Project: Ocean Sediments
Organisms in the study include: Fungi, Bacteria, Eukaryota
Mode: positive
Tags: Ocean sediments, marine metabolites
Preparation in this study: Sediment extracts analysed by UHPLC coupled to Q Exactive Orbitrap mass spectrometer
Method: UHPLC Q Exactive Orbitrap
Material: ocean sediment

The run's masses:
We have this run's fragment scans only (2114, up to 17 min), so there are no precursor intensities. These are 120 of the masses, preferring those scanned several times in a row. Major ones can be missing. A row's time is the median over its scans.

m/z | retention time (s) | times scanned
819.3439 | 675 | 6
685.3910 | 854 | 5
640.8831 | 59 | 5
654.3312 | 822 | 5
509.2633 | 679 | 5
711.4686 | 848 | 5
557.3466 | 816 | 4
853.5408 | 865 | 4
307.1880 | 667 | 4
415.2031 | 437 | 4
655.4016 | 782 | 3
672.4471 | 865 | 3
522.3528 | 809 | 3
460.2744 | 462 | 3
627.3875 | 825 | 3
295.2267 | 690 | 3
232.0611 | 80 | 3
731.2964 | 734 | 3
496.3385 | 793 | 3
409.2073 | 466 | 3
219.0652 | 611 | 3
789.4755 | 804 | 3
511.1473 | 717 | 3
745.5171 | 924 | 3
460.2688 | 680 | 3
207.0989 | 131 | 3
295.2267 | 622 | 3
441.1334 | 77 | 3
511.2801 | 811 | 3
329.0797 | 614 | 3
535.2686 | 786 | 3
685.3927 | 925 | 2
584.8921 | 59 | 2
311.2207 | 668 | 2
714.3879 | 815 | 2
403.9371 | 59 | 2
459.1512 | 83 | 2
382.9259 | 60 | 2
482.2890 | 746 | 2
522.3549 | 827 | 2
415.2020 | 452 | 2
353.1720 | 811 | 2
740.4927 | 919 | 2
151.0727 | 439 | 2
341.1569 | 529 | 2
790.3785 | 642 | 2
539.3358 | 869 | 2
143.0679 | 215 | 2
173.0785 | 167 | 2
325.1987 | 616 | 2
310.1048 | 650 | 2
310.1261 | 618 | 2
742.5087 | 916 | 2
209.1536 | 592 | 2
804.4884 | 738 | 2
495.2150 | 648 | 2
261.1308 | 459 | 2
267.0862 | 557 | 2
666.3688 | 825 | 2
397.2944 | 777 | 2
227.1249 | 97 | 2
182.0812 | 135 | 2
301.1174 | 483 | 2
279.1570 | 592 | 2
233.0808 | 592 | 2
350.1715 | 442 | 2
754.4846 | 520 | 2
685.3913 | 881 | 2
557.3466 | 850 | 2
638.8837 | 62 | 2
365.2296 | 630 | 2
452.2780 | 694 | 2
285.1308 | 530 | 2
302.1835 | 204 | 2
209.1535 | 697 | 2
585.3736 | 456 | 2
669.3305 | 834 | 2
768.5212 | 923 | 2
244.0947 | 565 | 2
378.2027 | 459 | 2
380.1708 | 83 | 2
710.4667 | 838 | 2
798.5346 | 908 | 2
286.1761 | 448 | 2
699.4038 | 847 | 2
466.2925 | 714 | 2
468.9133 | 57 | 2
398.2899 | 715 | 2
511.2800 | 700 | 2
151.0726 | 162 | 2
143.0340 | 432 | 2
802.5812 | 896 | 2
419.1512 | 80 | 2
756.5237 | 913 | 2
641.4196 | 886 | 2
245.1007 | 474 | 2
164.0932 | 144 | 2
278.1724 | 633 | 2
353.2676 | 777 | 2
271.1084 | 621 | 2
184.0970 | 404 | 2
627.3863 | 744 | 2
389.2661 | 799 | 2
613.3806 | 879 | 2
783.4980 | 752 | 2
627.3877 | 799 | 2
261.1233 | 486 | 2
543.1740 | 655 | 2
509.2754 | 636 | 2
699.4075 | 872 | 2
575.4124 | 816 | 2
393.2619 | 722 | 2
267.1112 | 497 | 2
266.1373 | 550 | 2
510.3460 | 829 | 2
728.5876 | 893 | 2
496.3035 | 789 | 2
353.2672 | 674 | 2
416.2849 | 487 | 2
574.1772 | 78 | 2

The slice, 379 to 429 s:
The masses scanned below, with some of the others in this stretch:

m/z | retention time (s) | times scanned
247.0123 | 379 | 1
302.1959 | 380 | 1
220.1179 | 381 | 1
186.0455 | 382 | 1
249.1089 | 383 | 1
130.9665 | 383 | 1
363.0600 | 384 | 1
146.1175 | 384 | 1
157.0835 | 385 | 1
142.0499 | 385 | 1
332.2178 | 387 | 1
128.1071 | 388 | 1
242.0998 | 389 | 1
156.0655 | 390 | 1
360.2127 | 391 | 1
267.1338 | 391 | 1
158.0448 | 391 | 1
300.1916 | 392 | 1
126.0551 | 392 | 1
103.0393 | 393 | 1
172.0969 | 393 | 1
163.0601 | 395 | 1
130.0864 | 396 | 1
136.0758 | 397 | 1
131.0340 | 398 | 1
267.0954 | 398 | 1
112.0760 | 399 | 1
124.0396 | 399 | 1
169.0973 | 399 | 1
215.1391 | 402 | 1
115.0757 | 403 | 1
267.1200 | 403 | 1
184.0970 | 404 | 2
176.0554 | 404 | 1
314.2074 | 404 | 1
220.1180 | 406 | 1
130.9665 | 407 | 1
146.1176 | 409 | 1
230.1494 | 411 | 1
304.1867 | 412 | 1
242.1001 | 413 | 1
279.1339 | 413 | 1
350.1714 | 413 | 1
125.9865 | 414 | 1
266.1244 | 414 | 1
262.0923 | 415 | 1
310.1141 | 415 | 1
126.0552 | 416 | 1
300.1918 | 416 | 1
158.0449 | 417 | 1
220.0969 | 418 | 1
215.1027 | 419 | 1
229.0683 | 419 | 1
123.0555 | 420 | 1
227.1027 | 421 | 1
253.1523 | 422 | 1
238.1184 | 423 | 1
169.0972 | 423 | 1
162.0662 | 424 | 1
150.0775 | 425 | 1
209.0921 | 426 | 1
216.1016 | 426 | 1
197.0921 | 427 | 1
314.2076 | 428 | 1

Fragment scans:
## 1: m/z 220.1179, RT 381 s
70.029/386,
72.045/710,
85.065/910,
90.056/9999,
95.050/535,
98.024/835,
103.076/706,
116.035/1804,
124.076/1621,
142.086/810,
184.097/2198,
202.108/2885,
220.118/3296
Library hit: pantothenic acid; C9H17NO5; [M+H]+; CC(C)(CO)C(O)C(=O)NCCC(=O)O.

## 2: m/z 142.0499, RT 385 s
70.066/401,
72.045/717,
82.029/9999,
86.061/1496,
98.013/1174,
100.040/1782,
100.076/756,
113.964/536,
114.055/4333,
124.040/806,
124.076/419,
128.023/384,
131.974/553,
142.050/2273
Ion formula C6H8NO3+; adduct and structure open.

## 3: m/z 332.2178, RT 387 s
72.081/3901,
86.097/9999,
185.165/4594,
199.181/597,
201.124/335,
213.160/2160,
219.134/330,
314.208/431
C15H30N3O5+; most likely C15H29N3O5 as [M+H]+. No structure assigned.
Chance of each structure for C15H29N3O5 [M+H]+:
- 0.09 Leu-Val-Thr, CC(C)CC(N)C(=O)NC(C(=O)NC(C(=O)O)C(C)O)C(C)C
- 0.03 Ile-Val-Thr, CCC(C)C(N)C(=O)NC(C(=O)NC(C(=O)O)C(C)O)C(C)C
- 0.88 not listed

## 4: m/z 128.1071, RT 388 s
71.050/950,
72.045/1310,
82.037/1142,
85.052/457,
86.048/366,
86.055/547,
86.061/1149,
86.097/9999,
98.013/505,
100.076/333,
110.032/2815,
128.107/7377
Ion formula C7H14NO+; adduct and structure open.

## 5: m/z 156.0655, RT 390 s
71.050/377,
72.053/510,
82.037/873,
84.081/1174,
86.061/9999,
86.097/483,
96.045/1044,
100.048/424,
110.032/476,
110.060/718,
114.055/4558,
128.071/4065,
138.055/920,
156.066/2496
Ion formula C7H10NO3+; adduct and structure open.

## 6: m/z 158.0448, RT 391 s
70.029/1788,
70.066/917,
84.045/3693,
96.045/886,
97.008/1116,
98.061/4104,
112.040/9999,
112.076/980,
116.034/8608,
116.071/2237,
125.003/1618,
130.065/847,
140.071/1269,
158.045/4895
Ion formula C6H8NO4+; adduct and structure open.
Chance of each structure:
- 0.08 3-hydroxy-2-(2-oxopropanoylamino)propanoic acid, CC(=O)C(=O)NC(CO)C(=O)O as [M+H-H2O]+
- 0.08 2-(ethynylamino)butanedioic acid, C#CNC(CC(=O)O)C(=O)O as [M+H]+
- 0.04 Clavam-2-carboxylate, O=C(O)C1CN2C(=O)CC2O1 as [M+H]+
- 0.80 not listed

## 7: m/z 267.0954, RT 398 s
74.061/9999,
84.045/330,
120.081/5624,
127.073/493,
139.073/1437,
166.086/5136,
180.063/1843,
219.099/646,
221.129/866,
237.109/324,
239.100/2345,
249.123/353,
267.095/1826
C10H16N2NaO5+; most likely C10H16N2O5 as [M+Na]+. No structure assigned. Likely class: Carboxylic acids and derivatives. Another ion of the same compound would help confirm this.

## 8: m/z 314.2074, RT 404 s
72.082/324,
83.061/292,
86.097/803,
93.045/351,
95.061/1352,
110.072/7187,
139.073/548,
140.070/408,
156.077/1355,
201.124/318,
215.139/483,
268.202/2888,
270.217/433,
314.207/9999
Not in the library, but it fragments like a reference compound (CCCCCC(CC)NC(Cc1cnc[nH]1)C(=O)O) offset by +46.0055 = +CH2O2. Likely C15H27N3O4, observed as [M+H]+. Treat the relationship as a lead only.

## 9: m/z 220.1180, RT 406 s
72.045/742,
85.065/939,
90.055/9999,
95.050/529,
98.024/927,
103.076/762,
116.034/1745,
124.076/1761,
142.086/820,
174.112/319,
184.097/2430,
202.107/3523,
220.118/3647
Neutral formula C9H17NO5 ([M+H]+); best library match pantothenic acid, SMILES CC(C)(CO)C(O)C(=O)NCCC(=O)O. Stereochemistry is not determined. Class: Organic oxygen compounds > Organooxygen compounds.

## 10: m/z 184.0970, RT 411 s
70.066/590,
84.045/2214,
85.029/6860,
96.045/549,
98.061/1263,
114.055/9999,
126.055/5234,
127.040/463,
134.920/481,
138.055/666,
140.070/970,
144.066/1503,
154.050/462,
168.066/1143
Comes out with scan 9, and the two masses fit one molecule, C9H17NO5, as [M+H]+ there and [M+H-2H2O]+ here. The ion is then C9H14NO3+.

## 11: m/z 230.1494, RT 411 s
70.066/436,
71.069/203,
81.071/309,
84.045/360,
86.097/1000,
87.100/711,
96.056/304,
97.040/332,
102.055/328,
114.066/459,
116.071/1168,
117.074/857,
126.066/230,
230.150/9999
By mass alone: 116.071 C5H10NO2+, 114.066 C4H8N3O+, 86.097 C5H12N+, 84.045 C4H6NO+, 70.066 C4H8N+. Possible markers: 86.097 (leucine or isoleucine immonium), 84.045 (glutamate or glutamine fragment), 70.066 (proline immonium).

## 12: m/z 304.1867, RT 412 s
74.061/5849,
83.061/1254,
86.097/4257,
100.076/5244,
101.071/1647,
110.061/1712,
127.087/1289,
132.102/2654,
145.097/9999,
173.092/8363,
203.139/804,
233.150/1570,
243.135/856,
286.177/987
C13H26N3O5+; most likely C13H25N3O5 as [M+H]+. No structure assigned. Likely class: Polypeptides.
Chance of each structure for C13H25N3O5 [M+H]+:
- 0.11 Ala-Thr-Leu, CC(C)CC(NC(=O)C(NC(=O)C(C)N)C(C)O)C(=O)O
- 0.06 Thr-Ala-Leu, CC(C)CC(NC(=O)C(C)NC(=O)C(N)C(C)O)C(=O)O
- 0.04 Ala-Thr-Ile, CCC(C)C(NC(=O)C(NC(=O)C(C)N)C(C)O)C(=O)O
- 0.79 not listed

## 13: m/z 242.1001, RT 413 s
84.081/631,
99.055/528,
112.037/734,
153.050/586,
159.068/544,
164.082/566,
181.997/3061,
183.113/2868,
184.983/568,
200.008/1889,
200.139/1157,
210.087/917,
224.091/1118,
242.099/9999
Tentative composition C9H17NNaO5+. Another ion of the same compound would help confirm this.

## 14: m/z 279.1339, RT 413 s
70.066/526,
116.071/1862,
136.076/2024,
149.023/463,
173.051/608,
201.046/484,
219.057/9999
Tentative composition C14H19N2O4+.

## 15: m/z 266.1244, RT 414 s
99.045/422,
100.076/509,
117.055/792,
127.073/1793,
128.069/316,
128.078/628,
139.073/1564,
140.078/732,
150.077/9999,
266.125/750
C11H16N5O3+; most likely C11H15N5O3 as [M+H]+. No structure assigned.
Chance of each structure for C11H15N5O3 [M+H]+:
- 0.21 N6-Methyl-deoxyadenosine, CNc1ncnc2c1ncn2C1CC(O)C(CO)O1
- 0.79 not listed

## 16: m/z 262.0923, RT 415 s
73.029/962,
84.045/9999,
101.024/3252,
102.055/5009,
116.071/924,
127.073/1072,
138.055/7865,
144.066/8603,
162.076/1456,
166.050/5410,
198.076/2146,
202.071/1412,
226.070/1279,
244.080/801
Ion formula C10H16NO7+; adduct and structure open.

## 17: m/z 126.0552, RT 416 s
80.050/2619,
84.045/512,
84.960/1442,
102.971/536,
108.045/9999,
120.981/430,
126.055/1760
C6H8NO2+; most likely C6H7NO2 as [M+H]+. No structure assigned.
Chance of each structure for C6H7NO2 [M+H]+:
- 0.14 4-aminobenzene-1,3-diol, Nc1ccc(O)cc1O
- 0.12 4-Aminocatechol, Nc1ccc(O)c(O)c1
- 0.07 3-aminobenzene-1,2-diol, Nc1cccc(O)c1O
- 0.05 2-aminobenzene-1,3-diol, Nc1c(O)cccc1O
- 0.04 aminohydroquinone, Nc1cc(O)ccc1O
- 0.58 not listed

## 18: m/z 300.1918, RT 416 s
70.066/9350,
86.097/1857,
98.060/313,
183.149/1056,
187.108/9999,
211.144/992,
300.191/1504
C14H26N3O4+; most likely C14H25N3O4 as [M+H]+. No structure assigned. Likely class: Carboxylic acids and derivatives.
Chance of each structure for C14H25N3O4 [M+H]+:
- 0.16 Ile-Pro-Ala, CCC(C)C(N)C(=O)N1CCCC1C(=O)NC(C)C(=O)O
- 0.11 Leu-Pro-Ala, CC(C)CC(N)C(=O)N1CCCC1C(=O)NC(C)C(=O)O
- 0.73 not listed

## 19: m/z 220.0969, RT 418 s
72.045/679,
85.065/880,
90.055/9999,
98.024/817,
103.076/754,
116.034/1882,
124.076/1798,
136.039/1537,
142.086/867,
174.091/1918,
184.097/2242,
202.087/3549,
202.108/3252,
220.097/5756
Ion formula C12H14NO3+; adduct and structure open.

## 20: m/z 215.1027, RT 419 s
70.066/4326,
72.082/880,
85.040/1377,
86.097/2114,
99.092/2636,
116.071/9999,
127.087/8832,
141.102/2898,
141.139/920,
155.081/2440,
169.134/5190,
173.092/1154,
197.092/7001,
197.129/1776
C9H15N2O4+; most likely C9H14N2O4 as [M+H]+. No structure assigned. Likely class: Carboxylic acids and derivatives.

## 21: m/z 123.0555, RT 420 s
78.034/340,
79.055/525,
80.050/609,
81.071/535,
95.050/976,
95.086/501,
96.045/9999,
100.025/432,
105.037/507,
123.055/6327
Ion formula C6H7N2O+; adduct and structure open.

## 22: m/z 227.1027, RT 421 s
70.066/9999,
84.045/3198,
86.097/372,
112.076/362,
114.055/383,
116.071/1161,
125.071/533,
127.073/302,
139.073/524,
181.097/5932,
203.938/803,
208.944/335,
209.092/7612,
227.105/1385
Tentatively Cyclo(Pro-Glu), O=C(O)CCC1NC(=O)C2CCCN2C1=O or a related isomer (C10H14N2O4, [M+H]+). Likely class: Carboxylic acids and derivatives.

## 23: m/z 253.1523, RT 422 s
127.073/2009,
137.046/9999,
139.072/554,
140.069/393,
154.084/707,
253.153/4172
C11H22N2NaO3+; most likely C11H22N2O3 as [M+Na]+. No structure assigned. Likely class: Carboxylic acids and derivatives. Another ion of the same compound would help confirm this.

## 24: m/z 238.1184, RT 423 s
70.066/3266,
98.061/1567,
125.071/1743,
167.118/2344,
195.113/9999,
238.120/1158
Ion formula C11H16N3O3+; adduct and structure open.

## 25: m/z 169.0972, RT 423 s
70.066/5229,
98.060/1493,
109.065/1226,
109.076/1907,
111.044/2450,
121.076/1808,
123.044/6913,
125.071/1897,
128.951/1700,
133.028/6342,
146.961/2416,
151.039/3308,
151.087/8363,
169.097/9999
C8H13N2O2+; most likely C8H12N2O2 as [M+H]+. No structure assigned.

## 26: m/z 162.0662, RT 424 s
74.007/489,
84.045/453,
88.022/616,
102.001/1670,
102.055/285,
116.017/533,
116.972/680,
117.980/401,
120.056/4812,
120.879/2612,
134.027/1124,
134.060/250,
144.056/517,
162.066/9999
C8H8N3O+; most likely C8H7N3O as [M+H]+. No structure assigned.

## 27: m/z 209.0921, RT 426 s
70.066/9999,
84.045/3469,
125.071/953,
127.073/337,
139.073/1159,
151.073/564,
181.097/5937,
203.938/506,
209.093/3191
Ion formula C10H13N2O3+; adduct and structure open. Likely class: Carboxylic acids and derivatives.
Chance of each structure:
- 0.21 1,7-diazatricyclo[7.3.0.03,7]dodecane-2,6,8-trione, O=C1C2CCC(=O)N2C(=O)C2CCCN12 as [M+H]+
- 0.10 Cyclo(Pro-Glu), O=C(O)CCC1NC(=O)C2CCCN2C1=O as [M+H-H2O]+
- 0.06 PyroGlu-Pro, O=C1CCC(C(=O)N2CCCC2C(=O)O)N1 as [M+H-H2O]+
- 0.63 not listed

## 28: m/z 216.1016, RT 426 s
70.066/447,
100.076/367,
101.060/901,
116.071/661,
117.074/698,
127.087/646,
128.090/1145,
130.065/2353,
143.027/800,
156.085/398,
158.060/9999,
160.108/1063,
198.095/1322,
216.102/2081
Tentative composition C13H14NO2+. The call may need more than this one scan.

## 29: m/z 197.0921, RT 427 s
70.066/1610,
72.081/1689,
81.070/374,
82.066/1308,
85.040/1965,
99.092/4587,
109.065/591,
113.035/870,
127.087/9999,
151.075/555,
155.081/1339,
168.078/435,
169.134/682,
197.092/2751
Ion formula C9H13N2O3+; adduct and structure open.

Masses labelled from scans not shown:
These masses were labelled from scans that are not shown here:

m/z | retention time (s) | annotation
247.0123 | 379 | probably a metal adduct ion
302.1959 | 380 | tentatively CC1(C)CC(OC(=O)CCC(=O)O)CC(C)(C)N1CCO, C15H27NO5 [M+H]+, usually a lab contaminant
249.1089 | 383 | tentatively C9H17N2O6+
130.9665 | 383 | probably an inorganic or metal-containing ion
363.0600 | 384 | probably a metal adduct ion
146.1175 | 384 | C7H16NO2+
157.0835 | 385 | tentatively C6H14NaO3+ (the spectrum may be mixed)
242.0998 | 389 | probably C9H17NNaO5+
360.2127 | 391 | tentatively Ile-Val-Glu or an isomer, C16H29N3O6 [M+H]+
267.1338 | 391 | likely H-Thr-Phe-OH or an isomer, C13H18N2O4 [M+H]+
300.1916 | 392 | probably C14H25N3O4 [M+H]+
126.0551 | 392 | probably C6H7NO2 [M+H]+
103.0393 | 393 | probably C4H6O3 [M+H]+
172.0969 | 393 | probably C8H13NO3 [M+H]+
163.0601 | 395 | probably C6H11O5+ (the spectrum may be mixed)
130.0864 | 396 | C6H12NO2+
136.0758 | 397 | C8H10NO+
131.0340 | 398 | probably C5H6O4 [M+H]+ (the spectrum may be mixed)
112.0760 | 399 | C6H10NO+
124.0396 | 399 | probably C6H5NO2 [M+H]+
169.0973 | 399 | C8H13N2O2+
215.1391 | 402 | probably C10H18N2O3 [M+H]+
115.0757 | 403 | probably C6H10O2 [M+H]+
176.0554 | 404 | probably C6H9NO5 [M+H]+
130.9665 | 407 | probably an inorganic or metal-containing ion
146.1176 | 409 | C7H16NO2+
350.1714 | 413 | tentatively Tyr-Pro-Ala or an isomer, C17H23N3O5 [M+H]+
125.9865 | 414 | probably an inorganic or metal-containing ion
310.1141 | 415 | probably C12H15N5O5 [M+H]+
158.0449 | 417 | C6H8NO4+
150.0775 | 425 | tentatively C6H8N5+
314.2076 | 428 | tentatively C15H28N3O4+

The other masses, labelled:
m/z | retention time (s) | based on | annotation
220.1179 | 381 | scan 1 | putatively pantothenic acid, C9H17NO5 [M+H]+
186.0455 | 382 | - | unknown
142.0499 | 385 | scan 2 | C6H8NO3+
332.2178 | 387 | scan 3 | probably C15H29N3O5 [M+H]+
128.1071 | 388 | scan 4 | C7H14NO+
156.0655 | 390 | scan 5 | C7H10NO3+
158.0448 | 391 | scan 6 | C6H8NO4+
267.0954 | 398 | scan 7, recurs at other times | probably C10H16N2O5 [M+Na]+ (perhaps background, or a peak's tail)
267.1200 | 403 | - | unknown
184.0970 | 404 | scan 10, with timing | probably [M+H-2H2O]+ of the molecule that gives 220.1180 (putatively pantothenic acid)
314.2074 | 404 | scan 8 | probably C15H27N3O4 [M+H]+
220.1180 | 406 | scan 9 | putatively pantothenic acid, C9H17NO5 [M+H]+
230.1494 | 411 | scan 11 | unknown
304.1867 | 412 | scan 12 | probably C13H25N3O5 [M+H]+
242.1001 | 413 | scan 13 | tentatively C9H17NNaO5+
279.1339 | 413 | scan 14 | tentatively C14H19N2O4+
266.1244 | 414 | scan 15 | probably C11H15N5O3 [M+H]+
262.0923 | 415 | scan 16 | C10H16NO7+
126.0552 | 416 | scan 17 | probably C6H7NO2 [M+H]+
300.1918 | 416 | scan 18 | probably C14H25N3O4 [M+H]+
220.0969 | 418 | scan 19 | C12H14NO3+
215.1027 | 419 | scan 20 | probably C9H14N2O4 [M+H]+
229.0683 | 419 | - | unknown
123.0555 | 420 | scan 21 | C6H7N2O+
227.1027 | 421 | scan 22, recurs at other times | tentatively Cyclo(Pro-Glu) or an isomer, C10H14N2O4 [M+H]+ (perhaps background, or a peak's tail)
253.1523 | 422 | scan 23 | probably C11H22N2O3 [M+Na]+
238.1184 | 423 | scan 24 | C11H16N3O3+
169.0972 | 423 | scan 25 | probably C8H12N2O2 [M+H]+
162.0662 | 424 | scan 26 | probably C8H7N3O [M+H]+
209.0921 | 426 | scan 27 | C10H13N2O3+
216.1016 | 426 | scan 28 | tentatively C13H14NO2+
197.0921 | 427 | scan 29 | C9H13N2O3+

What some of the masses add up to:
- At 406 s, 2 masses probably come from one molecule, putatively pantothenic acid (C9H17NO5): 220.1180 [M+H]+ and 184.0970 [M+H-2H2O]+.